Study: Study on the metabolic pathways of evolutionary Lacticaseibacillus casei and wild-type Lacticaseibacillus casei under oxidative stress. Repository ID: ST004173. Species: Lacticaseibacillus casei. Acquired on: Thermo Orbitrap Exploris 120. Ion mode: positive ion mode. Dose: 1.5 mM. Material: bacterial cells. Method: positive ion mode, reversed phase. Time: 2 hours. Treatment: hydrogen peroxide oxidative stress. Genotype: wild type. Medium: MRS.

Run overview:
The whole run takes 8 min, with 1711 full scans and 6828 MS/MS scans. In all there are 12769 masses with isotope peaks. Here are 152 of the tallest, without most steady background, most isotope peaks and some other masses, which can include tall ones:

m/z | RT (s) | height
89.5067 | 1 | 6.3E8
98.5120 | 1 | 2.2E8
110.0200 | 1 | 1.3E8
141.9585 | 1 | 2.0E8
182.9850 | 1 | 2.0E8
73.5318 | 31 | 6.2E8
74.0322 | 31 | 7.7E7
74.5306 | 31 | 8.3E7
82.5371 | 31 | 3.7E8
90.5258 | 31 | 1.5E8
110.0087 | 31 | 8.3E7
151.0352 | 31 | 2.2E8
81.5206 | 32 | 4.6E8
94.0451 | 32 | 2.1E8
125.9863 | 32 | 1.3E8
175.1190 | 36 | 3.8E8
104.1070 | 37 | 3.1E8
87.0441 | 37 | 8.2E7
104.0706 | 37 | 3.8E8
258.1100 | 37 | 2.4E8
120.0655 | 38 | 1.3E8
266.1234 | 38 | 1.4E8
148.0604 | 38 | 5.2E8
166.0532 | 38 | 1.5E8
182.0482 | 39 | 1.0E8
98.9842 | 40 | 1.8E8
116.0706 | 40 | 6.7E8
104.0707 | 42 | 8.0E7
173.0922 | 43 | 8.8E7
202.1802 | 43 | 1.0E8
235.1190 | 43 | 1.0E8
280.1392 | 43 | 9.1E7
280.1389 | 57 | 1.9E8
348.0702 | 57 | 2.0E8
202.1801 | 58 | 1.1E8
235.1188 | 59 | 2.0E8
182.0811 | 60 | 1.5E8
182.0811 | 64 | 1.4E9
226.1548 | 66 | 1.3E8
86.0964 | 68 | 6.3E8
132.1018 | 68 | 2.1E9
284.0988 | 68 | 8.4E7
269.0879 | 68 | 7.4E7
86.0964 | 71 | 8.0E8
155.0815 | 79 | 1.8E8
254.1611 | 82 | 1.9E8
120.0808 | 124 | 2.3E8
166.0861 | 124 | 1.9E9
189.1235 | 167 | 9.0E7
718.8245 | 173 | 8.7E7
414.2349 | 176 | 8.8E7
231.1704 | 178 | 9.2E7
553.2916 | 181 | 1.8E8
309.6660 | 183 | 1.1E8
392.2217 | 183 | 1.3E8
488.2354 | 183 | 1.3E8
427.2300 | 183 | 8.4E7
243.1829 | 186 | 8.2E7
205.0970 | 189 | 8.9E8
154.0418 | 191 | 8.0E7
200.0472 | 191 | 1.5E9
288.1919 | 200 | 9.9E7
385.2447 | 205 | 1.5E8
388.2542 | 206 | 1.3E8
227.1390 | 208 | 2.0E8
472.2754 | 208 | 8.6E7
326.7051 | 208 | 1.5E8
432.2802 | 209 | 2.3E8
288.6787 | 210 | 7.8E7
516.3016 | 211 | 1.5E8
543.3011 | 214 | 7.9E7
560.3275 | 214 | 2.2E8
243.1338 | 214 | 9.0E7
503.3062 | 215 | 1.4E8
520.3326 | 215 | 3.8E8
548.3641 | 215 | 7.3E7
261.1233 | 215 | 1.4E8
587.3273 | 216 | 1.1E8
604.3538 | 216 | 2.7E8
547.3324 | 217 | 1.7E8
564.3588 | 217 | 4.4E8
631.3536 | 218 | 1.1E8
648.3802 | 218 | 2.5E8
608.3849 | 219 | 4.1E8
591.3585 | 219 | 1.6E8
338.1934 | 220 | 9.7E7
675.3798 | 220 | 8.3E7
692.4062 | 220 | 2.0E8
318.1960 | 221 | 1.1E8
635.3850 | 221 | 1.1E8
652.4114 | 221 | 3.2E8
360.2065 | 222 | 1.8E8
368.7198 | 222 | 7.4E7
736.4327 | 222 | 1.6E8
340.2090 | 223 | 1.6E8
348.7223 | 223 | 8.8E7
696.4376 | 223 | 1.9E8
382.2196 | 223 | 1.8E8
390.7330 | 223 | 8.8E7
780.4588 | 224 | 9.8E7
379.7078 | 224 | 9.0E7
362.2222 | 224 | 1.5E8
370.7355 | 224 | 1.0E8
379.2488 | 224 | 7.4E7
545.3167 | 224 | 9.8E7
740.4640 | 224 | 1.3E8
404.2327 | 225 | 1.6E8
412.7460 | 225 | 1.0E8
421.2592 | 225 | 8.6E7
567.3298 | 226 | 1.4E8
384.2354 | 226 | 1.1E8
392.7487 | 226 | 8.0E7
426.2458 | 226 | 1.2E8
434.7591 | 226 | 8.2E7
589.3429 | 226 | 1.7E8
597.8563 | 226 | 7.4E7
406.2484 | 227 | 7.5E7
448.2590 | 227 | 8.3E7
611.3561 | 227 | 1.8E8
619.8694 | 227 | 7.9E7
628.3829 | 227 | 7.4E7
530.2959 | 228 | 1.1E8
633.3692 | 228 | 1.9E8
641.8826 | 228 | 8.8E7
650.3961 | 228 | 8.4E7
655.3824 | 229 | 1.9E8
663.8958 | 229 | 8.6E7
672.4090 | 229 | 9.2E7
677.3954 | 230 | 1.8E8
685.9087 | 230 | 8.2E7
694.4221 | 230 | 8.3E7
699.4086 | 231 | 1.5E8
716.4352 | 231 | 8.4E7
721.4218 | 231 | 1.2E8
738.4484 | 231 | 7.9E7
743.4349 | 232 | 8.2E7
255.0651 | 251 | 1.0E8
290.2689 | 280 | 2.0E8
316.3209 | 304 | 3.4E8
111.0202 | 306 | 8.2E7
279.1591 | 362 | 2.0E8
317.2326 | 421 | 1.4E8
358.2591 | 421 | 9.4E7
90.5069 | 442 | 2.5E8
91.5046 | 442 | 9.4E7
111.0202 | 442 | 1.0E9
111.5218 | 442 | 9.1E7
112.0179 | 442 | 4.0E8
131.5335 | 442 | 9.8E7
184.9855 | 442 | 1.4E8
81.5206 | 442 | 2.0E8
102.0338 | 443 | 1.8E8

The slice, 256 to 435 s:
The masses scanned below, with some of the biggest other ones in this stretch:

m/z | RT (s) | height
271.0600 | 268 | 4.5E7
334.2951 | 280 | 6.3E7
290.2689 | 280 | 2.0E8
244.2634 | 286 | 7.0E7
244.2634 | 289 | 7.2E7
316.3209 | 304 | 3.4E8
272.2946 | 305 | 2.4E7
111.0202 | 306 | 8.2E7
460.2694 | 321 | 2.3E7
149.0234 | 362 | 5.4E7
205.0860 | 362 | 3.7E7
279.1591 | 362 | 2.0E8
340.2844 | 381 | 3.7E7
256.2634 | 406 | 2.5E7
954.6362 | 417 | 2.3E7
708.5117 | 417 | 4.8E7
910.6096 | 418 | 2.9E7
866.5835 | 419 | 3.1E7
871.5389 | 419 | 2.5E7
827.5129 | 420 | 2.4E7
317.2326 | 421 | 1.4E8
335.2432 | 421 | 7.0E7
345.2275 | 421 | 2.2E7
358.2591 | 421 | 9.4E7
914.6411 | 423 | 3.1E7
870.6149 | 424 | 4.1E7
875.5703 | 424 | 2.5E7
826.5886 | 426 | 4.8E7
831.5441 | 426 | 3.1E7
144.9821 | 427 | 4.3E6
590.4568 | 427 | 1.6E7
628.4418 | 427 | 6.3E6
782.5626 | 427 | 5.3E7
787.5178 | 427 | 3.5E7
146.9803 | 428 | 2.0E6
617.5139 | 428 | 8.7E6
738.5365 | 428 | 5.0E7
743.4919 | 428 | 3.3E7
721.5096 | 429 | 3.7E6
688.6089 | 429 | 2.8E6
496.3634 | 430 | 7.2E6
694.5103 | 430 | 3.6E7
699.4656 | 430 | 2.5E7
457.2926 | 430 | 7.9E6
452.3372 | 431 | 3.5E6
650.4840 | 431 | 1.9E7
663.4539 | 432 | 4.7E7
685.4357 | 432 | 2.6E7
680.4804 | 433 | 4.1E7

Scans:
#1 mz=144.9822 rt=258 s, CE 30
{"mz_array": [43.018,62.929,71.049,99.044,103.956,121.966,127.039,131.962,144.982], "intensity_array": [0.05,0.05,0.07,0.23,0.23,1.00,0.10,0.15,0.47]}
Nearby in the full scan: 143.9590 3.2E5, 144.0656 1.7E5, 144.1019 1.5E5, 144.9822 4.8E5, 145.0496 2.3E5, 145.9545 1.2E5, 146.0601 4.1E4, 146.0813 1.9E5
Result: Likely inorganic or metal-containing ion. Confidence 0.80.

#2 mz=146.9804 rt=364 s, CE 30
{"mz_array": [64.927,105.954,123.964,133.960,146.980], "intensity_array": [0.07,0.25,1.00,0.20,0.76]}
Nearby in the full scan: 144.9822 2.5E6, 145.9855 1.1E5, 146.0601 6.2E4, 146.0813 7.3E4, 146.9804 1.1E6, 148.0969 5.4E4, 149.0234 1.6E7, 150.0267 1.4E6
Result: Likely inorganic or metal-containing ion. Confidence 0.80.

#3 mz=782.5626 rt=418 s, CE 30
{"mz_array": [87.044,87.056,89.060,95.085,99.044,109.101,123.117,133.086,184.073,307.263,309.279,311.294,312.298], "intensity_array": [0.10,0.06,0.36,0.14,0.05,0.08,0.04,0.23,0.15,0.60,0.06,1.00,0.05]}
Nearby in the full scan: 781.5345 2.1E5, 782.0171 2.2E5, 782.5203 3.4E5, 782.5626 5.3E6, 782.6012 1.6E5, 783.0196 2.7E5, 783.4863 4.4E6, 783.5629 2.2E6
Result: Likely formula C40H76O13 ([M+NH4]+, ion C40H80NO13+). A better scan would help confirm this. Confidence 0.74.
Chance of each structure for C40H76O13 [M+NH4]+:
- CCCCCC=CCC=CCCCCCCCC(=O)OCCOCCOCCOCCOCCOCCOCCOCCOCCOCCOCCO (in silico): 0.14
- something else: 0.86
Peaks:
- 87.044: C4H7O2+
- 89.060: C4H9O2+
- 95.085: C7H11+
- 99.044: C5H7O2+
- 109.101: C8H13+
- 123.117: C9H15+
- 133.086: C6H13O3+
- 307.263: C20H35O2+
- 309.279: C20H37O2+
- 311.294: C20H39O2+

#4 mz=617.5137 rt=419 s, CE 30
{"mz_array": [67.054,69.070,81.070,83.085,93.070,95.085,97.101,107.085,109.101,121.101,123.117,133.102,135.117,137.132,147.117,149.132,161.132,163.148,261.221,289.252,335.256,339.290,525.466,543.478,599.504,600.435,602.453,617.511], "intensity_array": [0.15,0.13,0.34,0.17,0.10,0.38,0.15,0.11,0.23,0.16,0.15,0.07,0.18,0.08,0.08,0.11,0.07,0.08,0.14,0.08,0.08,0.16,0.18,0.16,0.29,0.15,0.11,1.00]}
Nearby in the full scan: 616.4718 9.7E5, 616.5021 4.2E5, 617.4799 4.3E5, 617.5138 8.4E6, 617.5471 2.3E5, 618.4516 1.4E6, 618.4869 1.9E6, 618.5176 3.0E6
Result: Best ion formula, uncertain: C39H69O5+.
Peaks:
- 67.054: C5H7+
- 69.070: C5H9+
- 81.070: C6H9+
- 83.085: C6H11+
- 93.070: C7H9+
- 95.085: C7H11+
- 97.101: C7H13+
- 107.085: C8H11+
- 109.101: C8H13+
- 121.101: C9H13+
- 123.117: C9H15+
- 133.102: C10H13+
- 135.117: C10H15+
- 137.132: C10H17+
- 147.117: C11H15+
- 149.132: C11H17+
- 161.132: C12H17+
- 163.148: C12H19+
- 261.221: C18H29O+
- 289.252: C20H33O+
- 339.290: C21H39O3+
- 525.466: C36H61O2+
- 543.478: C36H63O3+
- 599.504: C39H67O4+
- 617.511: C39H69O5+ precursor

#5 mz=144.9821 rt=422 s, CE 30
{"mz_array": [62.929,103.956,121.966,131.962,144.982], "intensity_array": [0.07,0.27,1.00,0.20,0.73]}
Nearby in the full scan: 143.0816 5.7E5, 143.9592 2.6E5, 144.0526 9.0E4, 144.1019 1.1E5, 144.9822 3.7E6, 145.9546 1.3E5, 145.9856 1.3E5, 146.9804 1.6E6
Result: Likely inorganic or metal-containing ion. Confidence 0.80.

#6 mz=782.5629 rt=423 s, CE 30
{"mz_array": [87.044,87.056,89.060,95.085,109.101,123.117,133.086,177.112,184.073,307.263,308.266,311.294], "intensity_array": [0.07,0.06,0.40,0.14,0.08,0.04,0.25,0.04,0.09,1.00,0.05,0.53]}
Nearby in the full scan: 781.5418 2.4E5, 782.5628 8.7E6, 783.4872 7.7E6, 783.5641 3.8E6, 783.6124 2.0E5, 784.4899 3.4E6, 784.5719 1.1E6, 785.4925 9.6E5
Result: Likely formula C40H76O13 ([M+NH4]+, ion C40H80NO13+). A better scan would help confirm this. Confidence 0.74.
Chance of each structure for C40H76O13 [M+NH4]+:
- CCCCCC=CCC=CCCCCCCCC(=O)OCCOCCOCCOCCOCCOCCOCCOCCOCCOCCOCCO (in silico): 0.14
- something else: 0.86
Peaks:
- 87.044: C4H7O2+
- 89.060: C4H9O2+
- 95.085: C7H11+
- 109.101: C8H13+
- 123.117: C9H15+
- 133.086: C6H13O3+
- 177.112: C8H17O4+
- 307.263: C20H35O2+
- 311.294: C20H39O2+

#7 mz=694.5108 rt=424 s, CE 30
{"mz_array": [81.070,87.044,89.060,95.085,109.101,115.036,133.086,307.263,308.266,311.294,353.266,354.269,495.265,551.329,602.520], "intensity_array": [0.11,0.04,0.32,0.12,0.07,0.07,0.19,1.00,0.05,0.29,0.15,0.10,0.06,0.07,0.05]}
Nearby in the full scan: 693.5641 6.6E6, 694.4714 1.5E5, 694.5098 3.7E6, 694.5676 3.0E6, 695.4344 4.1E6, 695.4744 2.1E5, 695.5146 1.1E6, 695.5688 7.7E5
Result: Likely formula C36H68O11 ([M+NH4]+, ion C36H72NO11+). Confidence 0.89. Likely class: Fatty Acyls.
Chance of each structure for C36H68O11 [M+NH4]+:
- CCCCCC=CCC=CCCCCCCCC(=O)OCCOCCOCCOCCOCCOCCOCCOCCOCCO (in silico): 0.22
- something else: 0.78
Peaks:
- 81.070: C6H9+
- 87.044: C4H7O2+
- 89.060: C4H9O2+
- 95.085: C7H11+
- 109.101: C8H13+
- 133.086: C6H13O3+
- 307.263: C20H35O2+
- 311.294: C20H39O2+

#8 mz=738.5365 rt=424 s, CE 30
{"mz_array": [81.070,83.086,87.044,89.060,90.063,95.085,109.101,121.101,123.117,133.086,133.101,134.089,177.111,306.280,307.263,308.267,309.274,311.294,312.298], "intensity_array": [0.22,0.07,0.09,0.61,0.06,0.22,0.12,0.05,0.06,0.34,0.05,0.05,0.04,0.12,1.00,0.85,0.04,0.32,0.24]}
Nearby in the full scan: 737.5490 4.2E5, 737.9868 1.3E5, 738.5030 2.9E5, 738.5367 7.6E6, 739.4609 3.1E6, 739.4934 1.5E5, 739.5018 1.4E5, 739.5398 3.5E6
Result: Tentatively CCCCCC=CCC=CCCCCCCCC(=O)OCCOCCOCCOCCOCCOCCOCCOCCOCCOCCO or a related isomer (C38H72O12, [M+NH4]+). A better scan would help confirm this. Confidence 0.61.
Peaks:
- 81.070: C6H9+
- 83.086: C6H11+
- 87.044: C4H7O2+
- 89.060: C4H9O2+
- 95.085: C7H11+
- 109.101: C8H13+
- 121.101: C9H13+
- 123.117: C9H15+
- 133.086: C6H13O3+
- 133.101: C10H13+
- 177.111: C8H17O4+
- 306.280: C20H36NO+
- 307.263: C20H35O2+
- 311.294: C20H39O2+

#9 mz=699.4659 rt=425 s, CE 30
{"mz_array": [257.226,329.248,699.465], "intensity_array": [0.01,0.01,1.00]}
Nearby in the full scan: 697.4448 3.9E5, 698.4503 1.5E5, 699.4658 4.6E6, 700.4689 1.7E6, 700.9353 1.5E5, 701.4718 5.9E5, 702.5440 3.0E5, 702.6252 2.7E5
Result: Comes out with scan 7, and together they fit one molecule, C36H68O11, as [M+NH4]+ there and [M+Na]+ here. That would make the ion C36H68NaO11+.
Peaks:
- 257.226: C19H29+
- 329.248: C22H33O2+
- 699.465: C36H68NaO11+ precursor

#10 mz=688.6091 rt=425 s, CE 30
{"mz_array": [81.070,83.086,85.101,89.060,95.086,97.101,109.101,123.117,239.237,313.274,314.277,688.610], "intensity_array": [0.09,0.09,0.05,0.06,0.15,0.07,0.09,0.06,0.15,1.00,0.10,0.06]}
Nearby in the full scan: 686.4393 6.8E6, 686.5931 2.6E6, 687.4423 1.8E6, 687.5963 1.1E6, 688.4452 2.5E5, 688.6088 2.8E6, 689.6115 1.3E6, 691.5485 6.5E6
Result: Best ion formula, uncertain: C40H82NO7+. Confidence 0.64.
Chance of each structure for C40H78O7 [M+NH4]+:
- CCCCCCCCCCCCCCCC(=O)OCC(COCCOCCOC)OC(=O)CCCCCCCCCCCCCCC: 0.09
- CCCCCCCCCCCCCCCCCC(=O)OCC(O)COCC(O)COC(=O)CCCCCCCCCCCCCCC (in silico): 0.04
- CCCCCCCCCCCCCCCCCC(=O)OCC(CO)OC(CO)COC(=O)CCCCCCCCCCCCCCC: 0.04
- something else: 0.83
Peaks:
- 81.070: C6H9+
- 83.086: C6H11+
- 85.101: C6H13+
- 95.086: C7H11+
- 97.101: C7H13+
- 109.101: C8H13+
- 123.117: C9H15+
- 239.237: C16H31O+
- 313.274: C19H37O3+
- 688.610: C40H82NO7+ precursor

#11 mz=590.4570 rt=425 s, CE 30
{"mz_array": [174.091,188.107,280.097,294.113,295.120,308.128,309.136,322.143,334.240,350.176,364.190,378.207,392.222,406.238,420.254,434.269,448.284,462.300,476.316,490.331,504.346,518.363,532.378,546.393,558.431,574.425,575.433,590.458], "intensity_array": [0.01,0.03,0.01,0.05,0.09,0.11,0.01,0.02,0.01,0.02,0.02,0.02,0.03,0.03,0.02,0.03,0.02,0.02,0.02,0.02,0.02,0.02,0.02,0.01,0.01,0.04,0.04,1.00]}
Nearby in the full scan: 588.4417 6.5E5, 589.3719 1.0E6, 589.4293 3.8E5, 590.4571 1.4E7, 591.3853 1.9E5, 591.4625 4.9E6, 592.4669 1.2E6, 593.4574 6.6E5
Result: Formula only (level 4): ion C39H60NO3+; adduct uncertain.
Peaks:
- 174.091: C11H12NO+
- 188.107: C12H14NO+
- 280.097: C17H14NO3+
- 294.113: C18H16NO3+
- 295.120: C18H17NO3+•
- 308.128: C19H18NO3+
- 309.136: C19H19NO3+•
- 322.143: C20H20NO3+
- 350.176: C22H24NO3+
- 364.190: C23H26NO3+
- 378.207: C24H28NO3+
- 392.222: C25H30NO3+
- 406.238: C26H32NO3+
- 420.254: C27H34NO3+
- 434.269: C28H36NO3+
- 448.284: C29H38NO3+
- 462.300: C30H40NO3+
- 476.316: C31H42NO3+
- 490.331: C32H44NO3+
- 504.346: C33H46NO3+
- 518.363: C34H48NO3+
- 532.378: C35H50NO3+
- 546.393: C36H52NO3+
- 558.431: C38H56NO2+
- 574.425: C38H56NO3+
- 575.433: C38H57NO3+•
- 590.458: C39H60NO3+ precursor

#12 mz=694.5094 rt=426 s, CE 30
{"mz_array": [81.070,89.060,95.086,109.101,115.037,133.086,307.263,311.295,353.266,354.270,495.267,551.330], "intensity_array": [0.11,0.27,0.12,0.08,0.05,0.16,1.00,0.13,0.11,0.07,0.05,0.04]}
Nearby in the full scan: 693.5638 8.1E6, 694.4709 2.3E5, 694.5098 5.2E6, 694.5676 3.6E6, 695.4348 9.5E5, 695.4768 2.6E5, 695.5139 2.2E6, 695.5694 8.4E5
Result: Likely formula C36H68O11 ([M+NH4]+, ion C36H72NO11+). Confidence 0.91. Likely class: Fatty Acyls.
Chance of each structure for C36H68O11 [M+NH4]+:
- CCCCCC=CCC=CCCCCCCCC(=O)OCCOCCOCCOCCOCCOCCOCCOCCOCCO (in silico): 0.22
- something else: 0.78
Peaks:
- 81.070: C6H9+
- 89.060: C4H9O2+
- 95.086: C7H11+
- 109.101: C8H13+
- 133.086: C6H13O3+
- 307.263: C20H35O2+
- 311.295: C20H39O2+

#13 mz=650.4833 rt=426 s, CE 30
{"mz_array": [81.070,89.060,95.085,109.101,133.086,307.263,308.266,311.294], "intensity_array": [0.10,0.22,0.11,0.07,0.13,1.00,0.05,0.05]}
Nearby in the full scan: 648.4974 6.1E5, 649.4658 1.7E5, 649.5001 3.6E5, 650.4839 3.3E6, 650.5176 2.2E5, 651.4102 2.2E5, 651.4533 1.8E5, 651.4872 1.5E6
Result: Likely formula C34H64O10 ([M+NH4]+, ion C34H68NO10+). Confidence 0.93. Likely class: Fatty Acyls.
Chance of each structure for C34H64O10 [M+NH4]+:
- CCCCCC=CCC=CCCCCCCCC(=O)OCCOCCOCCOCCOCCOCCOCCOCCO (in silico): 0.19
- something else: 0.81
Peaks:
- 81.070: C6H9+
- 95.085: C7H11+
- 109.101: C8H13+
- 307.263: C20H35O2+
- 311.294: C20H39O2+

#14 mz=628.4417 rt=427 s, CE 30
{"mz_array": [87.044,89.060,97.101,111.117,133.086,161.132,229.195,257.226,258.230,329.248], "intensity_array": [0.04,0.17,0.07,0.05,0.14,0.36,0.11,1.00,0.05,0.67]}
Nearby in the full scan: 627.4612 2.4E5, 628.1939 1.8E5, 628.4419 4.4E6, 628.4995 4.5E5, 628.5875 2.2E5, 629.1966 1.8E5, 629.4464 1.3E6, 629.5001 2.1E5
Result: Likely formula C34H58O9 ([M+NH4]+, ion C34H62NO9+). Confidence 0.93. Likely class: Prenol lipids.
Chance of each structure for C34H58O9 [M+NH4]+:
- CC(C)C1=CC2=CCC3C(C)(C(=O)OCCOCCOCCOCCOCCOCCOCCO)CCCC3(C)C2CC1 (in silico): 0.17
- something else: 0.83
Peaks:
- 87.044: C4H7O2+
- 97.101: C7H13+
- 111.117: C8H15+
- 161.132: C12H17+
- 229.195: C17H25+
- 257.226: C19H29+
- 329.248: C22H33O2+

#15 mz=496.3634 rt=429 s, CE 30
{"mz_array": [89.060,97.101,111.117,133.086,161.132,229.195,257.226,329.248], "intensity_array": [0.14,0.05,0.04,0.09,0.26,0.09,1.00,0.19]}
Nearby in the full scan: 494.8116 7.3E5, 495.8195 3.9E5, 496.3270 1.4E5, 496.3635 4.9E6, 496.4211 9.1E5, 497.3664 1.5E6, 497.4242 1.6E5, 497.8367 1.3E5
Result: Likely formula C28H46O6 ([M+NH4]+, ion C28H50NO6+). Confidence 0.95. Likely class: Prenol lipids.
Chance of each structure for C28H46O6 [M+NH4]+:
- CC(C)C1=CC2=CCC3C(C)(C(=O)OCCOCCOCCOCCO)CCCC3(C)C2CC1 (in silico): 0.07
- C=CC1(C)CCC2C(=CCC3C(C)(C(=O)OCCOCCOCCOCCO)CCCC23C)C1 (in silico): 0.06
- something else: 0.87
Peaks:
- 97.101: C7H13+
- 111.117: C8H15+
- 161.132: C12H17+
- 229.195: C17H25+
- 257.226: C19H29+

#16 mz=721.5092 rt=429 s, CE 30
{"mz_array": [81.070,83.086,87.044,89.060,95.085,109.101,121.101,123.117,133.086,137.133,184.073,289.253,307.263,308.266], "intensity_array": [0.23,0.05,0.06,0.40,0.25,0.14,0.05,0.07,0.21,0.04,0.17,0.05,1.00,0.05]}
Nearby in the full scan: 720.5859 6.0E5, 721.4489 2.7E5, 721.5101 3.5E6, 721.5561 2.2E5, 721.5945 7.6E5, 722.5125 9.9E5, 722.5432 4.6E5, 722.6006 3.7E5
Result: Elutes with scan 8, and together they fit one molecule, C38H72O12, as [M+NH4]+ there and [M+H]+ here. [M+H]+ of C38H72O12; probably CCCCCC=CCC=CCCCCCCCC(=O)OCCOCCOCCOCCOCCOCCOCCOCCOCCOCCO or a near isomer. Confidence 0.74.
Peaks:
- 81.070: C6H9+
- 83.086: C6H11+
- 87.044: C4H7O2+
- 89.060: C4H9O2+
- 95.085: C7H11+
- 109.101: C8H13+
- 121.101: C9H13+
- 123.117: C9H15+
- 133.086: C6H13O3+
- 137.133: C10H17+
- 289.253: C20H33O+
- 307.263: C20H35O2+

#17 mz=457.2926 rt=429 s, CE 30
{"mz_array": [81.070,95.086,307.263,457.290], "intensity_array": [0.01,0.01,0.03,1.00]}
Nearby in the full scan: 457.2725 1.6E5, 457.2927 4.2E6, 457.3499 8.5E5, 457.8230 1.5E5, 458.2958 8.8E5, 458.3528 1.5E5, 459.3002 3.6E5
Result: Likely formula C26H42O5 ([M+Na]+, ion C26H42NaO5+). Confidence 0.91. Likely class: Prenol lipids. This ion alone may not settle the call.
Peaks:
- 81.070: C6H9+
- 95.086: C7H11+
- 307.263: C20H35O2+
- 457.290: C26H42NaO5+ precursor

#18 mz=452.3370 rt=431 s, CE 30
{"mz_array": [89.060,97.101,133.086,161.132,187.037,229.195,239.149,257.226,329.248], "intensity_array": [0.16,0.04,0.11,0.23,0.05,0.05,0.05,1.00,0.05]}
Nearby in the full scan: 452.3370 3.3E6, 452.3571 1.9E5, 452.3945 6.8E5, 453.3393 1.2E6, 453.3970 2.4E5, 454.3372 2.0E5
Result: Appears at about the same time as scan 17, and the two masses fit one molecule, C26H42O5, as [M+Na]+ there and [M+NH4]+ here. That would make the ion C26H46NO5+.
Chance of each structure for C26H42O5 [M+NH4]+:
- CC(C)C1=CC2=C(CC1)C1(C)CCCC(C)(C(=O)OCCOCCOCCO)C1CC2: 0.39
- C=CC1(C)CCC2C(=CCC3C(C)(C(=O)OCCOCCOCCO)CCCC23C)C1: 0.17
- something else: 0.44
Peaks:
- 97.101: C7H13+
- 161.132: C12H17+
- 229.195: C17H25+
- 257.226: C19H29+

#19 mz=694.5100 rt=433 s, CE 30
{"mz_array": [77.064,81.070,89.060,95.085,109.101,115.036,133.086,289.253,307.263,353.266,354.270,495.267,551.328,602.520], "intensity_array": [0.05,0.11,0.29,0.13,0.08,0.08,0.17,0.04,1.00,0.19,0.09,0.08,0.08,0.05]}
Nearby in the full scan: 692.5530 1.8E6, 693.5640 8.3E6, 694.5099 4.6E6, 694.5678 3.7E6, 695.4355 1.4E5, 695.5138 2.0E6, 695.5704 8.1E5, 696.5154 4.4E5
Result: Likely formula C36H68O11 ([M+NH4]+, ion C36H72NO11+). Confidence 0.87. Likely class: Fatty Acyls. A better scan would help confirm this.
Chance of each structure for C36H68O11 [M+NH4]+:
- CCCCCC=CCC=CCCCCCCCC(=O)OCCOCCOCCOCCOCCOCCOCCOCCOCCO (in silico): 0.18
- something else: 0.82
Peaks:
- 81.070: C6H9+
- 89.060: C4H9O2+
- 95.085: C7H11+
- 109.101: C8H13+
- 133.086: C6H13O3+
- 289.253: C20H33O+
- 307.263: C20H35O2+

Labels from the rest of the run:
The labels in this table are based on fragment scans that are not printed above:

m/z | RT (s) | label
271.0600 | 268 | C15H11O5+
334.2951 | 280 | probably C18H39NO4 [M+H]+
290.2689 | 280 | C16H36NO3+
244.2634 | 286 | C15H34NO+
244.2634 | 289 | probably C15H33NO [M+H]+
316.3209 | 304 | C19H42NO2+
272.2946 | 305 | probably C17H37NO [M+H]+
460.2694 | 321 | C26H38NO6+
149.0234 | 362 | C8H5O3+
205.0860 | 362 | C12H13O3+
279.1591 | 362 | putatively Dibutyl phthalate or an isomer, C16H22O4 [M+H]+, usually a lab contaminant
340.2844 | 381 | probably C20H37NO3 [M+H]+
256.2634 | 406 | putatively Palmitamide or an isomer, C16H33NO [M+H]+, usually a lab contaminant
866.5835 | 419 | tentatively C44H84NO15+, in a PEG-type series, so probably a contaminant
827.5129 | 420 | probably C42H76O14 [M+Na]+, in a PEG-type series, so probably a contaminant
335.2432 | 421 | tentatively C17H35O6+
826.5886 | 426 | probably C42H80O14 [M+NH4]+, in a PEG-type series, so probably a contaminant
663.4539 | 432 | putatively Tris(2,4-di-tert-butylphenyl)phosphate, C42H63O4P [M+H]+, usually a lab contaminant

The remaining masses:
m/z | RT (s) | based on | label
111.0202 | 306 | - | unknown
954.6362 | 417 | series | probably an ethoxylated polymer, one of a series 44.026 Da apart in neutral mass
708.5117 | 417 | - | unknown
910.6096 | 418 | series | probably an ethoxylated polymer, one of a series 44.026 Da apart in neutral mass
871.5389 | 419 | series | probably an ethoxylated polymer, one of a series 44.026 Da apart in neutral mass
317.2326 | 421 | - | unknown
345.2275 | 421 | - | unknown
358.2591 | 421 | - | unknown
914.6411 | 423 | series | probably an ethoxylated polymer, one of a series 44.026 Da apart in neutral mass
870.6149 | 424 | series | probably an ethoxylated polymer, one of a series 44.026 Da apart in neutral mass
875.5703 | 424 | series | probably an ethoxylated polymer, one of a series 44.026 Da apart in neutral mass
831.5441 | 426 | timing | probably [M+Na]+ of the molecule that gives 826.5886 (C42H80O14), in a PEG-type series, so probably a contaminant
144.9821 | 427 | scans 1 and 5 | probably an inorganic or metal-containing ion
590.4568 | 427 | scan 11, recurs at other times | C39H60NO3+ (perhaps background, or a peak's tail)
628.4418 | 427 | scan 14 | probably C34H58O9 [M+NH4]+
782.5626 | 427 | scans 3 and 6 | probably C40H76O13 [M+NH4]+, in a PEG-type series, so probably a contaminant
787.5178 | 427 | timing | probably [M+Na]+ of the molecule that gives 782.5626 (C40H76O13), in a PEG-type series, so probably a contaminant
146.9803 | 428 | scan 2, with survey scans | probably an isotope peak of 144.9821
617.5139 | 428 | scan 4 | tentatively C39H69O5+
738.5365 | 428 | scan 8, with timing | probably [M+NH4]+ of the molecule that gives 721.5096 (C38H72O12), usually a lab contaminant
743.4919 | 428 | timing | probably [M+Na]+ of the molecule that gives 721.5096 (C38H72O12), usually a lab contaminant
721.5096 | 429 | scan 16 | likely CCCCCC=CCC=CCCCCCCCC(=O)OCCOCCOCCOCCOCCOCCOCCOCCOCCOCCO or an isomer, C38H72O12 [M+H]+, usually a lab contaminant
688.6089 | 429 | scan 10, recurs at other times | tentatively C40H82NO7+ (perhaps background, or a peak's tail)
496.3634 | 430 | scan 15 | probably C28H46O6 [M+NH4]+
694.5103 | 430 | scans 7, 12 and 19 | probably C36H68O11 [M+NH4]+, in a PEG-type series, so probably a contaminant
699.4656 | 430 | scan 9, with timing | probably [M+Na]+ of the molecule that gives 694.5103 (C36H68O11), in a PEG-type series, so probably a contaminant
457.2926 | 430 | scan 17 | probably C26H42O5 [M+Na]+
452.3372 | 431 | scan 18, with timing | probably [M+NH4]+ of the molecule that gives 457.2926 (C26H42O5)
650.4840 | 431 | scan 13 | probably C34H64O10 [M+NH4]+, in a PEG-type series, so probably a contaminant
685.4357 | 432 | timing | probably [M+Na]+ of the molecule that gives 663.4539 (putatively Tris(2,4-di-tert-butylphenyl)phosphate), usually a lab contaminant
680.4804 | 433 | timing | probably [M+NH4]+ of the molecule that gives 663.4539 (putatively Tris(2,4-di-tert-butylphenyl)phosphate), usually a lab contaminant

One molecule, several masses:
- At 426 s, 2 masses probably come from one molecule, C42H80O14, in a PEG-type series, so probably a contaminant: 826.5886 [M+NH4]+ and 831.5441 [M+Na]+.
- At 427 s, 2 masses probably come from one molecule, C40H76O13, in a PEG-type series, so probably a contaminant: 782.5626 [M+NH4]+ and 787.5178 [M+Na]+.
- At 429 s, 3 masses probably come from one molecule, likely CCCCCC=CCC=CCCCCCCCC(=O)OCCOCCOCCOCCOCCOCCOCCOCCOCCOCCO or an isomer (C38H72O12), usually a lab contaminant: 721.5096 [M+H]+, 743.4919 [M+Na]+ and 738.5365 [M+NH4]+.
- At 430 s, 2 masses probably come from one molecule, C36H68O11, in a PEG-type series, so probably a contaminant: 694.5103 [M+NH4]+ and 699.4656 [M+Na]+.
- At 430 s, 2 masses probably come from one molecule, C26H42O5: 457.2926 [M+Na]+ and 452.3372 [M+NH4]+.
- At 432 s, 3 masses probably come from one molecule, putatively Tris(2,4-di-tert-butylphenyl)phosphate (C42H63O4P), usually a lab contaminant: 663.4539 [M+H]+, 685.4357 [M+Na]+ and 680.4804 [M+NH4]+.